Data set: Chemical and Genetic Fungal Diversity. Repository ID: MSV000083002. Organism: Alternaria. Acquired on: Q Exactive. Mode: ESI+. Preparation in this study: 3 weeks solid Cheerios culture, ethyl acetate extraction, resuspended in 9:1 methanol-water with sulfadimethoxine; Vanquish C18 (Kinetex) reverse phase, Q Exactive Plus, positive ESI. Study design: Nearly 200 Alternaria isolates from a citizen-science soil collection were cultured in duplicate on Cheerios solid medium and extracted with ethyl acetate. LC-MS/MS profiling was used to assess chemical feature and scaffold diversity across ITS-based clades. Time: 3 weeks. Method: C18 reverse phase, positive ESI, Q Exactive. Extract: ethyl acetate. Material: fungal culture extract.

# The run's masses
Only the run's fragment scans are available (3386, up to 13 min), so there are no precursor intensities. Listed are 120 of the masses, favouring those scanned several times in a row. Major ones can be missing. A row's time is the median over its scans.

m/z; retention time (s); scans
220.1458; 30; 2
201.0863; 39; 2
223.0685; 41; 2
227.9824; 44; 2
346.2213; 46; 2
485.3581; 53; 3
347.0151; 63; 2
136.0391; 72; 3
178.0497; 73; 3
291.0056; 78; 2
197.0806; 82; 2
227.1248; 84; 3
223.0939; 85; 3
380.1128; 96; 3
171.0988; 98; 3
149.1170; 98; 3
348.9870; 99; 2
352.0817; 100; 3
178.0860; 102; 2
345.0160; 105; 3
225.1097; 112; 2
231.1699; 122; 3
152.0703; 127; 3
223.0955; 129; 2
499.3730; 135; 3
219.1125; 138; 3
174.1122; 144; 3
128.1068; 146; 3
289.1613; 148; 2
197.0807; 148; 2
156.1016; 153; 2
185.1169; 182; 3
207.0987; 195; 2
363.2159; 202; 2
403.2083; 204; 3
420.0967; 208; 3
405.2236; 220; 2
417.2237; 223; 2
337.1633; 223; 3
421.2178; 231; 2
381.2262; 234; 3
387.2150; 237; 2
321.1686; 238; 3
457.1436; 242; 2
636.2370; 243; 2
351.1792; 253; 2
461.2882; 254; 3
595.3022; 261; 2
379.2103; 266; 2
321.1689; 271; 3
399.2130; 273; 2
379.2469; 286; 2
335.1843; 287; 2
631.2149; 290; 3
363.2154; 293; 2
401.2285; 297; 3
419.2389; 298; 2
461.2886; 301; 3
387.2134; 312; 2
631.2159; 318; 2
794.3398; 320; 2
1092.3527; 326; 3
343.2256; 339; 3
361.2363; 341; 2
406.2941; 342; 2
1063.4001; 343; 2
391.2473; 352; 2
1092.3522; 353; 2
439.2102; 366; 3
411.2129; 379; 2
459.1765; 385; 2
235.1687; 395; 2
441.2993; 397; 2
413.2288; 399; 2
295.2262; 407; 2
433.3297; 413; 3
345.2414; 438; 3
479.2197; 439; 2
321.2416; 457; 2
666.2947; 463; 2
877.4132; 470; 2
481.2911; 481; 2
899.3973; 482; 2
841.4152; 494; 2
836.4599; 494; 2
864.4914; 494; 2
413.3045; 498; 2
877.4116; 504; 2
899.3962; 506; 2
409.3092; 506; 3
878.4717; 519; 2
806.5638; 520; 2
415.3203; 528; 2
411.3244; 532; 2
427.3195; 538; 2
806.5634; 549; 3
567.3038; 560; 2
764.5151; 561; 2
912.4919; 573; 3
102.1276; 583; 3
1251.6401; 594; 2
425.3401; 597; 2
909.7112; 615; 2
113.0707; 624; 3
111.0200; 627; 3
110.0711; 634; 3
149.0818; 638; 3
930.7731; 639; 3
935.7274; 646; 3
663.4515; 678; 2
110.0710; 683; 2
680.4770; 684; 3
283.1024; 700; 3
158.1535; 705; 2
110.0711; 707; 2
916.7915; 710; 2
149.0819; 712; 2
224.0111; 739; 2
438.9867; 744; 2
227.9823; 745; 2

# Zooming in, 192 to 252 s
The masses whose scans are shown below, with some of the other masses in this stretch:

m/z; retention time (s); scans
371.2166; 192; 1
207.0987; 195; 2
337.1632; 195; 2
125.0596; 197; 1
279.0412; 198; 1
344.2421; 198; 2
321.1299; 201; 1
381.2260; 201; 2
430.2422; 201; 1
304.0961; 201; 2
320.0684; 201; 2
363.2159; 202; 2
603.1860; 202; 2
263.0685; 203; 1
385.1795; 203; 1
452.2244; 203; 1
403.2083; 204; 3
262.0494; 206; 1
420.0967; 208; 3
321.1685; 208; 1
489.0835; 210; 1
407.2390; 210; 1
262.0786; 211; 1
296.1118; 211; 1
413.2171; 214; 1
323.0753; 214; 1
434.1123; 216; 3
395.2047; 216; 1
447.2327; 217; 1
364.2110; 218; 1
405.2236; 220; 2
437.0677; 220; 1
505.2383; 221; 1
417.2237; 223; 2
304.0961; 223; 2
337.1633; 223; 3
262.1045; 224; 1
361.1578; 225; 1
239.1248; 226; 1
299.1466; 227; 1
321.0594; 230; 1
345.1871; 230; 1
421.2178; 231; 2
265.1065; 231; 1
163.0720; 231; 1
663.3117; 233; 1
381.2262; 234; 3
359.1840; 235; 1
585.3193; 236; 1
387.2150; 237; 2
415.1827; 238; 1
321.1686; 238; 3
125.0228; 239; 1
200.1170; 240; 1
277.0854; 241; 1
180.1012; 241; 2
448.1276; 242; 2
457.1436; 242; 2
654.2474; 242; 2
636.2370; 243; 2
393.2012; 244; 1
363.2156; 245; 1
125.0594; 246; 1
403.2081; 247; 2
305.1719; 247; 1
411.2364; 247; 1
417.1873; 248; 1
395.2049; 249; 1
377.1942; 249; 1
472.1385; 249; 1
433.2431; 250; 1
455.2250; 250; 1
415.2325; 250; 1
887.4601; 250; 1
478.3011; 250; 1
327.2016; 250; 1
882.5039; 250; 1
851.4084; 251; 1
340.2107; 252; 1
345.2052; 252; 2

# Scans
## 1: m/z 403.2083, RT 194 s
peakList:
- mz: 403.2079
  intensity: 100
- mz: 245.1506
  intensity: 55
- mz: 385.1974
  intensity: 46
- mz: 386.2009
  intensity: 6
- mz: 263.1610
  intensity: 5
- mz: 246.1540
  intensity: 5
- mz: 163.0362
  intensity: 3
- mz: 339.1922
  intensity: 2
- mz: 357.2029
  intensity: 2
Ion C21H32NaO6+, likely [M+Na]+ of C21H32O6; structure open. Confidence 0.74.
Peak assignments: 403.2079 = C21H32NaO6+ precursor | 385.1974 = C21H30NaO5+ loss of H2O | 339.1922 = C20H28NaO3+ loss of CH2O2 + H2O | 263.1610 = C14H24NaO3+ loss of C7H8O3 | 245.1506 = C14H22NaO2+ loss of C7H10O4 | 163.0362 = C7H8NaO3+

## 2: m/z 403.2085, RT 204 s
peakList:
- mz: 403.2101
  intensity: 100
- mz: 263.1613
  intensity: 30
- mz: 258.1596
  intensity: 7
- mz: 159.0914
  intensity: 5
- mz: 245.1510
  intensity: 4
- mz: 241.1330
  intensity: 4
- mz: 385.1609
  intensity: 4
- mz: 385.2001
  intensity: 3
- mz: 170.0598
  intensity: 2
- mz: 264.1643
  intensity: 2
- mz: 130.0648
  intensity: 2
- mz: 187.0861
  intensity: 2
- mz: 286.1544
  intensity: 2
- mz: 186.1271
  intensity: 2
Ion C21H32NaO6+, likely [M+Na]+ of C21H32O6; structure open. Confidence 0.83.
Peak assignments: 403.2101 = C21H32NaO6+ precursor | 263.1613 = C14H24NaO3+ loss of C7H8O3 | 245.1510 = C14H22NaO2+ loss of C7H10O4

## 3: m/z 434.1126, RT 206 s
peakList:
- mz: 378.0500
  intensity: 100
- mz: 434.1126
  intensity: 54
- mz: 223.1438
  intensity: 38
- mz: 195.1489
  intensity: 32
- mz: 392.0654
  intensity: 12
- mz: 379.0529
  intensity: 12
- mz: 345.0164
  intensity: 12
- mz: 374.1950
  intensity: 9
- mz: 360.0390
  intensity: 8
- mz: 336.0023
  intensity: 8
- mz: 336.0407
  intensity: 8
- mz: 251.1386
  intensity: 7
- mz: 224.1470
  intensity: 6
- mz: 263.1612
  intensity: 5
Mass differences fit C3H6 to 392.0654, C4H8 to 378.0500. Formula: undetermined. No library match.

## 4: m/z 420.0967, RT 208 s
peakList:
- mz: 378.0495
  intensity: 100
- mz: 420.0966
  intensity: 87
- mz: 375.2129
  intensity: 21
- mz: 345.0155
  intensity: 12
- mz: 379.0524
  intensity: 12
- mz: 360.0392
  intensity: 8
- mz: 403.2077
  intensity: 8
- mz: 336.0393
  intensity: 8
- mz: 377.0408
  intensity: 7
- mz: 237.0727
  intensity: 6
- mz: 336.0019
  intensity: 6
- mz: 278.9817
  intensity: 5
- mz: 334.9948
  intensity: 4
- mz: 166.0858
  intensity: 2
Mass differences fit C3H6 to 378.0495. Tentative formulas, best first: C21H18F3NO3P+ 0.89. If C21H18F3NO3P+: peaks explained: 378.0495 C18H12F3NO3P+, 336.0019 C15H6F3NO3P+. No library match.

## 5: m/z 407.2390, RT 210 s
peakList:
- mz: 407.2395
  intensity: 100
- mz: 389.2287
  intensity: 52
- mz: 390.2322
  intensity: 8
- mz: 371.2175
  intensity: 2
Ion C21H36NaO6+, likely [M+Na]+ of C21H36O6; structure open. Confidence 0.99.
Peak assignments: 407.2395 = C21H36NaO6+ precursor | 389.2287 = C21H34NaO5+ loss of H2O
Ranked candidates for C21H36O6 [M+Na]+: dihydrostemphyloxin I, CCC(CO)C1C(C)(O)C(=O)C2CC(C)(O)CC(C)C2C1(C)C(=O)CCO, p=0.15 | Dihydrosarcostin, CC(O)C1(O)CCC2(O)C3(O)CCC4CC(O)CCC4(C)C3CC(O)C12C, p=0.04 | none of these, p=0.81

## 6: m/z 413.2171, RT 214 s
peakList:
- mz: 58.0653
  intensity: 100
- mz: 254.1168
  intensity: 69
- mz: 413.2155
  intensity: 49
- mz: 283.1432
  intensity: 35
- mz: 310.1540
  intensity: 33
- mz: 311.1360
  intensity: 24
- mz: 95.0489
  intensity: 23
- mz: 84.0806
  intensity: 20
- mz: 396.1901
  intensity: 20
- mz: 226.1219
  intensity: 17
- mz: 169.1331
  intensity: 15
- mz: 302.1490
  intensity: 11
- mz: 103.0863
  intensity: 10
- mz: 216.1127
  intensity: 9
The ion is C22H29N4O4+. Confidence 0.99.
Peak assignments: 413.2155 = C22H29N4O4+ precursor | 396.1901 = C22H26N3O4+ loss of NH3 | 310.1540 = C18H20N3O2+ loss of C4H9NO2 | 302.1490 = C16H20N3O3+ loss of C6H9NO | 283.1432 = C17H19N2O2+ loss of C5H10N2O2 | 254.1168 = C16H16NO2+ loss of C6H13N3O2 | 226.1219 = C15H16NO+ loss of C7H13N3O3 | 216.1127 = C12H14N3O+ loss of C10H15NO3 | 169.1331 = C9H17N2O+ | 103.0863 = C4H11N2O+ | 95.0489 = C6H7O+ | 84.0806 = C5H10N+ | 58.0653 = C3H8N+

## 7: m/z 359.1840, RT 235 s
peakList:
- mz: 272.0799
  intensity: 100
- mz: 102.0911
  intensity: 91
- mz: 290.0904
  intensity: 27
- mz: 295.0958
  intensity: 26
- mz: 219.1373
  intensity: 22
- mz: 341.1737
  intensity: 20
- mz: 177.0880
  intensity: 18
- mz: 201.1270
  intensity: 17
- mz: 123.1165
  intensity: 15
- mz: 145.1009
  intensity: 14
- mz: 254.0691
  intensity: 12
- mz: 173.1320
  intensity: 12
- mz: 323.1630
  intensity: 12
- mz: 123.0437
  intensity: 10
Best ion formula, uncertain: C21H27O5+. Much of the strong signal is not assigned to this ion.

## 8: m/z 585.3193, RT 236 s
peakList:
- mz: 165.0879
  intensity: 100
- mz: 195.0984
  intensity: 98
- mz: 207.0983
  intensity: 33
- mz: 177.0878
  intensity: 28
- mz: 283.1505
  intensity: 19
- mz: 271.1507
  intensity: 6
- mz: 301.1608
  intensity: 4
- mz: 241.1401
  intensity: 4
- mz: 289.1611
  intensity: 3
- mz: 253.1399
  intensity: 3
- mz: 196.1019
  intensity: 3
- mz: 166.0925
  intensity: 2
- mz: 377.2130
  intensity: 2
Formula: undetermined. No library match.

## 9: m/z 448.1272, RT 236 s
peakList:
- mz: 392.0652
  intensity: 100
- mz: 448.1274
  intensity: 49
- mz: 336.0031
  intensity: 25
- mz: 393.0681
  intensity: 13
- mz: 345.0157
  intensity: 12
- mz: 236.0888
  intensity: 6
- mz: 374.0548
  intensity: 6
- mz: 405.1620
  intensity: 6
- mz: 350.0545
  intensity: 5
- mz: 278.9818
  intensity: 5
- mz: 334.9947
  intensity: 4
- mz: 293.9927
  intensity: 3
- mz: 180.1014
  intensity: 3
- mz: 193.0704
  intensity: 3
Likely metal adduct ion. Confidence 0.50.

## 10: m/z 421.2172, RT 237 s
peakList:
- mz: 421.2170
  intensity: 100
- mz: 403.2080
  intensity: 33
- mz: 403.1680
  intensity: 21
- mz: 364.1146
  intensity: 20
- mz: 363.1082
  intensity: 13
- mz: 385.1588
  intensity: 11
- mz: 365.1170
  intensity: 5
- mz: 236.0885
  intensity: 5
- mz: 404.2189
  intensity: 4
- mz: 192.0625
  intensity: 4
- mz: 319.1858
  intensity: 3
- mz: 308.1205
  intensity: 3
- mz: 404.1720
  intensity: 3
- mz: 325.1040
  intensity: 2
Ion C21H34NaO7+, likely [M+Na]+ of C21H34O7; structure open.

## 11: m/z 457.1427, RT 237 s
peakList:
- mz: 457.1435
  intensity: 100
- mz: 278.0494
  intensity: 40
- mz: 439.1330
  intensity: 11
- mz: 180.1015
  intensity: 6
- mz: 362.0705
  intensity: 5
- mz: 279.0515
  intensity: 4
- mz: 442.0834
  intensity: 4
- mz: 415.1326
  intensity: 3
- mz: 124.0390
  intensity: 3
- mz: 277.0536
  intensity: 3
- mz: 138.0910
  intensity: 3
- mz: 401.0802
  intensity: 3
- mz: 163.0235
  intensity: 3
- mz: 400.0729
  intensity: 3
Mass differences fit H2O to 439.1330. Small ions: 138.0910 C8H12NO+, 124.0390 C6H6NO2+. Tentative formulas, best first: C19H25N2O11+ 0.31. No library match.

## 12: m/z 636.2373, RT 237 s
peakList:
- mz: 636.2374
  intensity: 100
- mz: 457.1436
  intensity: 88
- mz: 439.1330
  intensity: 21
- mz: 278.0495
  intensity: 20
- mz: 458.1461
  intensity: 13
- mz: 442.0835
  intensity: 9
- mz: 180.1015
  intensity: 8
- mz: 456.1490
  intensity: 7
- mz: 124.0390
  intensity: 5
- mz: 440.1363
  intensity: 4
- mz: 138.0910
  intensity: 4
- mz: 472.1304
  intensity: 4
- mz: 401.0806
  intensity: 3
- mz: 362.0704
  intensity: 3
Small ions: 124.0390 C6H6NO2+. Tentative formulas, best first: C29H38N3O13+ 0.12. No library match.

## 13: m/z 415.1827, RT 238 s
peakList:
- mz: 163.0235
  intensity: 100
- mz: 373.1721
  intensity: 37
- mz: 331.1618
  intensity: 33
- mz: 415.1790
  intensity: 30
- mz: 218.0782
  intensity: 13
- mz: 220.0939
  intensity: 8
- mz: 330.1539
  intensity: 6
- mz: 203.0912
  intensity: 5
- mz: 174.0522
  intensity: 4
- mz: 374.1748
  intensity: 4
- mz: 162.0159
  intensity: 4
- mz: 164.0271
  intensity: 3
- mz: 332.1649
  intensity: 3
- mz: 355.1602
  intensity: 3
Ion C20H28N2NaO6+, likely [M+Na]+ of C20H28N2O6; structure open. Another ion of the same compound would help confirm this. Confidence 0.71.
Peak assignments: 415.1790 = C20H28N2NaO6+ precursor | 373.1721 = C18H26N2NaO5+ loss of C2H2O | 331.1618 = C16H24N2NaO4+ loss of C4H4O2 | 220.0939 = C10H15NNaO3+ loss of C10H13NO3 | 218.0782 = C10H13NNaO3+ loss of C10H15NO3 | 203.0912 = C9H15O5+ | 174.0522 = C8H9NNaO2+ | 163.0235 = C5H7O6+

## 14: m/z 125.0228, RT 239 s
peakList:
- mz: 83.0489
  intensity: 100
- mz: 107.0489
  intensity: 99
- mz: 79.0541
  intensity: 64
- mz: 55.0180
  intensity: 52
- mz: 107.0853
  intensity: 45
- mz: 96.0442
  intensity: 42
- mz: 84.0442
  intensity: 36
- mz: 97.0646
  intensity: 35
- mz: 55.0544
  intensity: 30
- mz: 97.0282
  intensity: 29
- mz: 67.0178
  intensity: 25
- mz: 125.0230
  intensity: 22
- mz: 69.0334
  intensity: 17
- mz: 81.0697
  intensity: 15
The ion is C6H5O3+. A better scan would help confirm this.

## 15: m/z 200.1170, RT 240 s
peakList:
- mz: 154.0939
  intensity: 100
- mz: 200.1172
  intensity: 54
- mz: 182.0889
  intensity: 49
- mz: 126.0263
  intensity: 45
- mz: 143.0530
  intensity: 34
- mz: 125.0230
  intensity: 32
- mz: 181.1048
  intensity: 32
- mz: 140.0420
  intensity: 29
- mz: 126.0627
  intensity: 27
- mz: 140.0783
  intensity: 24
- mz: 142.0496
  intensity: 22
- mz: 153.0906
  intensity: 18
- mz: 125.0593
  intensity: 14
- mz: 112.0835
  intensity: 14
Small ions: 142.0496 C6H8NO3+, 125.0593 C7H9O2+. Formula: undetermined. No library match.

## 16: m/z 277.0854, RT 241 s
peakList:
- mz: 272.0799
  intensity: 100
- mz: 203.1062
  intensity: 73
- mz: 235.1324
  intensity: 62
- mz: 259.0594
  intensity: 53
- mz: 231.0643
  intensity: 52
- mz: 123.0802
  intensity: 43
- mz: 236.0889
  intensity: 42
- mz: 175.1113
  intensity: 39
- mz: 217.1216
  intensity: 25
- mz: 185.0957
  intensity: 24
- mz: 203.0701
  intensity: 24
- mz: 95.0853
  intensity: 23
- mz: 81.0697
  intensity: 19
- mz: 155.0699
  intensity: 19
Small ions: 155.0699 C8H11O3+, 123.0802 C8H11O+, 95.0853 C7H11+, 81.0697 C6H9+. Formula: undetermined. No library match.

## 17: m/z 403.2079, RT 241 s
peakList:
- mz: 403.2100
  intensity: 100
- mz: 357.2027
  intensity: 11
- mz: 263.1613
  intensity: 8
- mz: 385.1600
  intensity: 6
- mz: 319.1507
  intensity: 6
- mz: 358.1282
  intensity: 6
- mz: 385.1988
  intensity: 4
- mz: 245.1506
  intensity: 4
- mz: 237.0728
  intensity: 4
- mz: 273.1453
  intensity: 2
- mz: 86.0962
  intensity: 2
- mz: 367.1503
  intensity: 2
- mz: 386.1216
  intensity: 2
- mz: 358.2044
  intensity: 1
Mass differences fit H2O to 385.1988, CH2O2 to 357.2027. Small ions: 86.0962 C5H12N+. Formula: undetermined. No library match.

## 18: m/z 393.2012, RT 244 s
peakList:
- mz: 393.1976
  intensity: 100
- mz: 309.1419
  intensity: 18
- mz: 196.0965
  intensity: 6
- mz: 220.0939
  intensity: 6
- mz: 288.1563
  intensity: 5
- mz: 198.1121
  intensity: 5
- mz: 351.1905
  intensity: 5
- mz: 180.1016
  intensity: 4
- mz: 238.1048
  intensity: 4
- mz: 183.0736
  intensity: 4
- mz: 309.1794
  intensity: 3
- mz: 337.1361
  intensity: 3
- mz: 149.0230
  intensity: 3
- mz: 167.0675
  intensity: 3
Mass differences fit C2H2O to 351.1905. Formula: undetermined. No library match.

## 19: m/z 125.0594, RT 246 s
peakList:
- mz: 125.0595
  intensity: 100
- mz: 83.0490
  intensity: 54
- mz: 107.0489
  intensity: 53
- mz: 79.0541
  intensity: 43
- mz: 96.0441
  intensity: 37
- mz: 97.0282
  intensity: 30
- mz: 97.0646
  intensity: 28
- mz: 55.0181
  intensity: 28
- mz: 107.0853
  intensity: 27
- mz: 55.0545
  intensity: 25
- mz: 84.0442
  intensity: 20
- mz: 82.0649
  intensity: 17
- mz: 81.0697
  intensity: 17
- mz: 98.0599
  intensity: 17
Mass differences fit H2O to 107.0489, C2H4 to 97.0282, C2H2O to 83.0490, CH2O2 to 79.0541. Small ions: 107.0489 C7H7O+, 97.0646 C6H9O+, 97.0282 C5H5O2+, 96.0441 C5H6NO+, 84.0442 C4H6NO+, 83.0490 C5H7O+, 81.0697 C6H9+, 79.0541 C6H7+, 55.0545 C4H7+, 55.0181 C3H3O+. Formula: undetermined. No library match.

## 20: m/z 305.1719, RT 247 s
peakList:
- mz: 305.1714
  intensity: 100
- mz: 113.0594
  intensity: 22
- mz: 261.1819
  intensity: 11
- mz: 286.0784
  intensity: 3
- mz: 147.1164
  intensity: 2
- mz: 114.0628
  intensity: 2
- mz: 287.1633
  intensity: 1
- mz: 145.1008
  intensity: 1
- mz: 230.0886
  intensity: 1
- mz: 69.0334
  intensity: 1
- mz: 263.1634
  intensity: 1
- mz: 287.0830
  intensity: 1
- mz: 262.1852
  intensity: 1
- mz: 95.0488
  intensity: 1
Best ion formula, uncertain: C16H26NaO4+. Confidence 0.68.
Peak assignments: 305.1714 = C16H26NaO4+ precursor | 261.1819 = C15H26NaO2+ loss of CO2 | 147.1164 = C11H15+ loss of C5H11NaO4 | 145.1008 = C11H13+ | 113.0594 = C6H9O2+ loss of C10H17NaO2 | 69.0334 = C4H5O+

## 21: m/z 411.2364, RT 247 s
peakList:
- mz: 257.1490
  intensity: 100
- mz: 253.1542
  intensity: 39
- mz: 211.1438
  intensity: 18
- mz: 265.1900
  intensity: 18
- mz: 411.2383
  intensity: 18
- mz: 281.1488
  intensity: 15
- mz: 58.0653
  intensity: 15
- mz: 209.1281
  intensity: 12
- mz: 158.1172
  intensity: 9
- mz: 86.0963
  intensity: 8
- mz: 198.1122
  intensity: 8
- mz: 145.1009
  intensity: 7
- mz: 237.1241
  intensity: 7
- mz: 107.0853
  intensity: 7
The ion is C22H35O7+. A better scan would help confirm this. Much of the strong signal is not assigned to this ion.

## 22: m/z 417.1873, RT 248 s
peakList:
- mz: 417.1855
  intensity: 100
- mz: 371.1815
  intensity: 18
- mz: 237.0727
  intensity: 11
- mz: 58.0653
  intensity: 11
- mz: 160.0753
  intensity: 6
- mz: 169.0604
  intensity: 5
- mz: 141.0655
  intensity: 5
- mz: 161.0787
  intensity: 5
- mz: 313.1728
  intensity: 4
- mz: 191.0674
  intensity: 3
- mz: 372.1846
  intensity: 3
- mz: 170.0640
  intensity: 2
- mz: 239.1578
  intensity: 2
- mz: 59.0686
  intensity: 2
The ion is C21H30NaO7+. A better scan would help confirm this.

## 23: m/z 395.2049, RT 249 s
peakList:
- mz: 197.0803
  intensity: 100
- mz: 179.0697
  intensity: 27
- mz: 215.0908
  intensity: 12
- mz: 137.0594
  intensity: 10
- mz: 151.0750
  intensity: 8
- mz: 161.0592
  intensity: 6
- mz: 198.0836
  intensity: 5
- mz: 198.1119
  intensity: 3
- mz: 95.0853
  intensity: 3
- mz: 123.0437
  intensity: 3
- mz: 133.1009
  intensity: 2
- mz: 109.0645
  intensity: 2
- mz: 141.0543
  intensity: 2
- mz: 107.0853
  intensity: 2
Best ion formula, uncertain: C21H31O7+. Another ion of the same compound would help confirm this. Confidence 0.67.
Peak assignments: 215.0908 = C10H15O5+ loss of C11H16O2 | 197.0803 = C10H13O4+ loss of C11H18O3 | 179.0697 = C10H11O3+ | 161.0592 = C10H9O2+ | 151.0750 = C9H11O2+ | 137.0594 = C8H9O2+

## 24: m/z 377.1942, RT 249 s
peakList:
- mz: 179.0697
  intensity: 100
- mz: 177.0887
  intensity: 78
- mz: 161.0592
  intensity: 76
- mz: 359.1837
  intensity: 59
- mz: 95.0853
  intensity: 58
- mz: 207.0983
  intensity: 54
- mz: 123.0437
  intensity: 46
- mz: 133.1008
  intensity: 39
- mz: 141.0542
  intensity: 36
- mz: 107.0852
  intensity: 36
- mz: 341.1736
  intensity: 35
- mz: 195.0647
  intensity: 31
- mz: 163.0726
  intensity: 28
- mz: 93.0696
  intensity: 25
Best ion formula, uncertain: C21H29O6+. Confidence 0.60.
Peak assignments: 359.1837 = C21H27O5+ loss of H2O | 341.1736 = C21H25O4+ loss of 2 H2O | 195.0647 = C10H11O4+ loss of C11H18O2 | 179.0697 = C10H11O3+ loss of C11H18O3 | 161.0592 = C10H9O2+ | 141.0542 = C7H9O3+ | 133.1008 = C10H13+ | 123.0437 = C7H7O2+ | 107.0852 = C8H11+ | 95.0853 = C7H11+ | 93.0696 = C7H9+

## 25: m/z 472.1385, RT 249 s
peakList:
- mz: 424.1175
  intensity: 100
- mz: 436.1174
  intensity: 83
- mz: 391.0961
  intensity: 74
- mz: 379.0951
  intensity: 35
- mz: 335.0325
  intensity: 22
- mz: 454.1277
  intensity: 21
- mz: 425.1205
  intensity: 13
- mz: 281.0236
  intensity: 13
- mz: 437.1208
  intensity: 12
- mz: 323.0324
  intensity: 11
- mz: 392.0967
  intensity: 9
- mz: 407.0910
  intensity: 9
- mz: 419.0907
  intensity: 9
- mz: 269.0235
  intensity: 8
Mass differences fit H2O to 454.1277, 2 H2O to 436.1174. Formula: undetermined. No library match.

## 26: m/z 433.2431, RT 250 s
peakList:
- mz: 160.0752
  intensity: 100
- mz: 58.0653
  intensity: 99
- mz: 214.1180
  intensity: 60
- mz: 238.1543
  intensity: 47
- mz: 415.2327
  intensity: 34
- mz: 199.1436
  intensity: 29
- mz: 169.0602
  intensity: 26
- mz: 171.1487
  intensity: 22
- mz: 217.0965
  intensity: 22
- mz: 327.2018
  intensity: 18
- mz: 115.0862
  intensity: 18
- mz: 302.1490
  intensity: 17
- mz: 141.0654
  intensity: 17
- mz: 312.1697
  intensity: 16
Tentatively CC(C)CC1NC(=O)C(C)N(C)C(=O)CNC(=O)C(C(O)c2ccccc2)N(C)C1=O or a related isomer (C22H32N4O5, [M+H]+). Confidence 0.66.
Peak assignments: 415.2327 = C22H31N4O4+ loss of H2O | 327.2018 = C15H27N4O4+ loss of C7H6O | 312.1697 = C18H22N3O2+ loss of C4H11NO3 | 302.1490 = C16H20N3O3+ loss of C6H13NO2 | 238.1543 = C12H20N3O2+ loss of C10H13NO3 | 217.0965 = C12H13N2O2+ | 214.1180 = C9H16N3O3+ | 199.1436 = C10H19N2O2+ | 171.1487 = C9H19N2O+ | 169.0602 = C7H9N2O3+ | 160.0752 = C10H10NO+ | 141.0654 = C6H9N2O2+ | 115.0862 = C5H11N2O+ | 58.0653 = C3H8N+

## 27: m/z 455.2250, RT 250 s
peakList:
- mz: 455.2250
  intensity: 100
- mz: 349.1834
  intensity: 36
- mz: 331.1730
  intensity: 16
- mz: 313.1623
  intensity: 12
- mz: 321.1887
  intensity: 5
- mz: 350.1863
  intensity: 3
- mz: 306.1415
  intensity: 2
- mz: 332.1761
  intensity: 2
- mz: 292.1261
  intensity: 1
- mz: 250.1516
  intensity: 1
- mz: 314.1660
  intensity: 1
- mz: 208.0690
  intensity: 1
Elutes with scan 26, and together they fit one molecule, C22H32N4O5, as [M+H]+ there and [M+Na]+ here. Tentatively CC(C)CC1NC(=O)C(C)N(C)C(=O)CNC(=O)C(C(O)c2ccccc2)N(C)C1=O or a related isomer (C22H32N4O5, [M+Na]+). Confidence 0.52.
Peak assignments: 455.2250 = C22H32N4NaO5+ precursor | 349.1834 = C15H26N4NaO4+ loss of C7H6O | 331.1730 = C15H24N4NaO3+ loss of C7H8O2 | 321.1887 = C14H26N4NaO3+ loss of C8H6O2 | 313.1623 = C15H22N4NaO2+ loss of C7H10O3 | 306.1415 = C13H21N3NaO4+ loss of C9H11NO

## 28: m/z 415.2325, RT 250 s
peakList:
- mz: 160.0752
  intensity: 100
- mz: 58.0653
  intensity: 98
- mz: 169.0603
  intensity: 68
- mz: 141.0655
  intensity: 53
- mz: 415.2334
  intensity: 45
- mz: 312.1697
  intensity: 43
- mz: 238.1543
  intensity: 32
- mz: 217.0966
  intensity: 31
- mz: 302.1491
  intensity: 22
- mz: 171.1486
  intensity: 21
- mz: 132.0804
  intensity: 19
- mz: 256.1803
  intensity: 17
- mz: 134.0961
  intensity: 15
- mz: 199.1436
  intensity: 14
Tentatively Tentoxin, CC(C)CC1NC(=O)C(C)N(C)C(=O)CNC(=O)C(=Cc2ccccc2)N(C)C1=O or a related isomer (C22H30N4O4, [M+H]+). Confidence 0.67. Class: Carboxylic acids and derivatives.
Peak assignments: 415.2334 = C22H31N4O4+ precursor | 312.1697 = C18H22N3O2+ loss of C4H9NO2 | 302.1491 = C16H20N3O3+ loss of C6H11NO | 256.1803 = C16H22N3+ loss of C6H9NO4 | 238.1543 = C12H20N3O2+ loss of C10H11NO2 | 217.0966 = C12H13N2O2+ loss of C10H18N2O2 | 199.1436 = C10H19N2O2+ | 171.1486 = C9H19N2O+ | 169.0603 = C7H9N2O3+ | 160.0752 = C10H10NO+ | 141.0655 = C6H9N2O2+ | 134.0961 = C9H12N+ | 132.0804 = C9H10N+ | 58.0653 = C3H8N+

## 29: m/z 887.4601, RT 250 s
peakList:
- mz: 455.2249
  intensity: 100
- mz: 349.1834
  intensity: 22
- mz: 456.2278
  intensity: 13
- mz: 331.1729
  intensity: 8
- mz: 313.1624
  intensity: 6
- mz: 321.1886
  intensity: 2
Elutes with scan 26, and the two masses fit one molecule, C22H32N4O5, as [M+H]+ there and [2M+Na]+ here. Tentatively CC(C)CC1NC(=O)C(C)N(C)C(=O)CNC(=O)C(C(O)c2ccccc2)N(C)C1=O or a related isomer (C22H32N4O5, [2M+Na]+). Confidence 0.59. Class: Carboxylic acids and derivatives. Another ion of the same compound would help confirm this.

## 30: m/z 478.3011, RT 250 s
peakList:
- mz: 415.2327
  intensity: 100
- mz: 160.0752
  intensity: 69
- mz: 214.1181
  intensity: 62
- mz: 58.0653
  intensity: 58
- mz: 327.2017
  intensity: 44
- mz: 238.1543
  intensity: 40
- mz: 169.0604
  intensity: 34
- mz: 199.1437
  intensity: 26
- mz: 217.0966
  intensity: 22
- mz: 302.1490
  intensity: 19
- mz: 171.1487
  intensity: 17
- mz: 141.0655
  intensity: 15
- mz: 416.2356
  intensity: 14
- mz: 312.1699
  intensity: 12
Small ions: 171.1487 C9H19N2O+, 169.0604 C7H9N2O3+, 141.0655 C6H9N2O2+, 58.0653 C3H8N+. Tentative formulas, best first: C24H40N5O5+ 0.24. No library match.

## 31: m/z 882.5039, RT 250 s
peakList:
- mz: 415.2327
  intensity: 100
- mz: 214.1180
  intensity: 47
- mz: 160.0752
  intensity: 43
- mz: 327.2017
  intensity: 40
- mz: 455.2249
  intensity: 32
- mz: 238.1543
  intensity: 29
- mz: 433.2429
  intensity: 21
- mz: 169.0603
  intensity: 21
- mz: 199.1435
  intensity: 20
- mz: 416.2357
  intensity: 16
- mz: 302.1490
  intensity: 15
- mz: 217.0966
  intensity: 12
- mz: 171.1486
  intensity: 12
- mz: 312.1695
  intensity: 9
Elutes with scan 26, and together they fit one molecule, C22H32N4O5, as [M+H]+ there and [2M+NH4]+ here. So this ion is probably C44H68N9O10+.
Peak assignments: 312.1695 = C18H22N3O2+ | 302.1490 = C16H20N3O3+ | 238.1543 = C12H20N3O2+ | 217.0966 = C12H13N2O2+ | 214.1180 = C9H16N3O3+ | 199.1435 = C10H19N2O2+ | 171.1486 = C9H19N2O+ | 169.0603 = C7H9N2O3+ | 160.0752 = C10H10NO+

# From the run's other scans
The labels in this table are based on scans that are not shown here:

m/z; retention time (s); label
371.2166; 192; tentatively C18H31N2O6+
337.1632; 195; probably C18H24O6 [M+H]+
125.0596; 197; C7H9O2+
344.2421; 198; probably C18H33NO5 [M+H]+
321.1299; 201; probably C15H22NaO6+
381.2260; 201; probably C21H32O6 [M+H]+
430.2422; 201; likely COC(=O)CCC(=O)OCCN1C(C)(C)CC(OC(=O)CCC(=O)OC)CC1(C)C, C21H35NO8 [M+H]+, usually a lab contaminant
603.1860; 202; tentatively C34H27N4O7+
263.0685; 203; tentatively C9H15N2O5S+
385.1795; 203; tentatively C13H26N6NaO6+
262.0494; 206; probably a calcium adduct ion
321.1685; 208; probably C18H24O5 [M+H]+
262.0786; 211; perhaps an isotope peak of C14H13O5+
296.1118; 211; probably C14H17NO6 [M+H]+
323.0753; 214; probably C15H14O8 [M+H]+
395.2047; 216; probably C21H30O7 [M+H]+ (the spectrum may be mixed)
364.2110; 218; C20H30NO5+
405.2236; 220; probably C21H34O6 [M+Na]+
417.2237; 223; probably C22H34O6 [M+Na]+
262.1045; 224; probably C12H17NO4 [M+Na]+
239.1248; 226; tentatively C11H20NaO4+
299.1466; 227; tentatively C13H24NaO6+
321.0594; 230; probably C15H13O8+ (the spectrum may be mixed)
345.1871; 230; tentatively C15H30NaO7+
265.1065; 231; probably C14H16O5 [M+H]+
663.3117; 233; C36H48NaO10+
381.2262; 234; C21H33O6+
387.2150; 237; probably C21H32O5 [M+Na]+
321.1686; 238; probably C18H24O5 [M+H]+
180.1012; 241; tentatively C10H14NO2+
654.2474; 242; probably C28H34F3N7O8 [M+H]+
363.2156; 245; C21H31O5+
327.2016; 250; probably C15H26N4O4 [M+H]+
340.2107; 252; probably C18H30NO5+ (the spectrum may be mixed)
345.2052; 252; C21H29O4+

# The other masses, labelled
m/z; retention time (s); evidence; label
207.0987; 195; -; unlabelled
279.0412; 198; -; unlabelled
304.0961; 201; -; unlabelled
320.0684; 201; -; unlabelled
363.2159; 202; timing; probably [M+H-H2O]+ of the molecule that gives 381.2260 (C21H32O6)
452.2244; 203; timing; probably [M+Na]+ of the molecule that gives 430.2422 (C21H35NO8), usually a lab contaminant
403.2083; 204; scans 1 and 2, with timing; probably [M+Na]+ of the molecule that gives 381.2260 (C21H32O6)
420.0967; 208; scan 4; unlabelled
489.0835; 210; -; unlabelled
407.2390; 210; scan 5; probably C21H36O6 [M+Na]+
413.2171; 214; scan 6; C22H29N4O4+
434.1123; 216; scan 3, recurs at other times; unlabelled (perhaps background, or a peak's tail)
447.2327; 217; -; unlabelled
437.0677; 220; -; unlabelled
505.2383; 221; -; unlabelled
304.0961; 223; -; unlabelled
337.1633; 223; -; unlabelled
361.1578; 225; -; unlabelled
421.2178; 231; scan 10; probably C21H34O7 [M+Na]+
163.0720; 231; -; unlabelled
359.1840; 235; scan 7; tentatively C21H27O5+ (the spectrum may be mixed)
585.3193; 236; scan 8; unlabelled
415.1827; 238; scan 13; probably C20H28N2O6 [M+Na]+
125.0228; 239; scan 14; probably C6H5O3+
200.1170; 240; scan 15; unlabelled
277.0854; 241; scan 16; unlabelled
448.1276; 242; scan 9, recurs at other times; probably a metal adduct ion (perhaps background, or a peak's tail)
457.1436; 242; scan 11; unlabelled
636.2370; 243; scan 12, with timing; probably [M+H-H2O]+ of the molecule that gives 654.2474 (C28H34F3N7O8)
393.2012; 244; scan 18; unlabelled
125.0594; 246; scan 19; unlabelled
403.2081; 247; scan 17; unlabelled
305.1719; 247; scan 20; tentatively C16H26NaO4+
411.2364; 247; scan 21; probably C22H35O7+ (the spectrum may be mixed)
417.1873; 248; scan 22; probably C21H30NaO7+
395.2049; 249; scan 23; tentatively C21H31O7+
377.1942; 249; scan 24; tentatively C21H29O6+
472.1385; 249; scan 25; unlabelled
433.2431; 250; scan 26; tentatively CC(C)CC1NC(=O)C(C)N(C)C(=O)CNC(=O)C(C(O)c2ccccc2)N(C)C1=O or an isomer, C22H32N4O5 [M+H]+
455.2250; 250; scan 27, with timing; probably [M+Na]+ of the molecule that gives 433.2431 (C22H32N4O5)
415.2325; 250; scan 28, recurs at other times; tentatively Tentoxin or an isomer, C22H30N4O4 [M+H]+ (perhaps background, or a peak's tail)
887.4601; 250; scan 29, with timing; probably [2M+Na]+ of the molecule that gives 433.2431 (C22H32N4O5)
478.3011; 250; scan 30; unlabelled
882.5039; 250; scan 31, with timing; probably [2M+NH4]+ of the molecule that gives 433.2431 (C22H32N4O5)
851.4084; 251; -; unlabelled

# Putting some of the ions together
- At 201 s, 3 masses probably come from one molecule, C21H32O6: 381.2260 [M+H]+, 403.2083 [M+Na]+ and 363.2159 [M+H-H2O]+.
- At 201 s, 2 masses probably come from one molecule, likely COC(=O)CCC(=O)OCCN1C(C)(C)CC(OC(=O)CCC(=O)OC)CC1(C)C (C21H35NO8), usually a lab contaminant: 430.2422 [M+H]+ and 452.2244 [M+Na]+.
- At 242 s, 2 masses probably come from one molecule, C28H34F3N7O8: 654.2474 [M+H]+ and 636.2370 [M+H-H2O]+.
- At 250 s, 4 masses probably come from one molecule, tentatively CC(C)CC1NC(=O)C(C)N(C)C(=O)CNC(=O)C(C(O)c2ccccc2)N(C)C1=O or an isomer (C22H32N4O5): 433.2431 [M+H]+, 455.2250 [M+Na]+, 887.4601 [2M+Na]+ and 882.5039 [2M+NH4]+.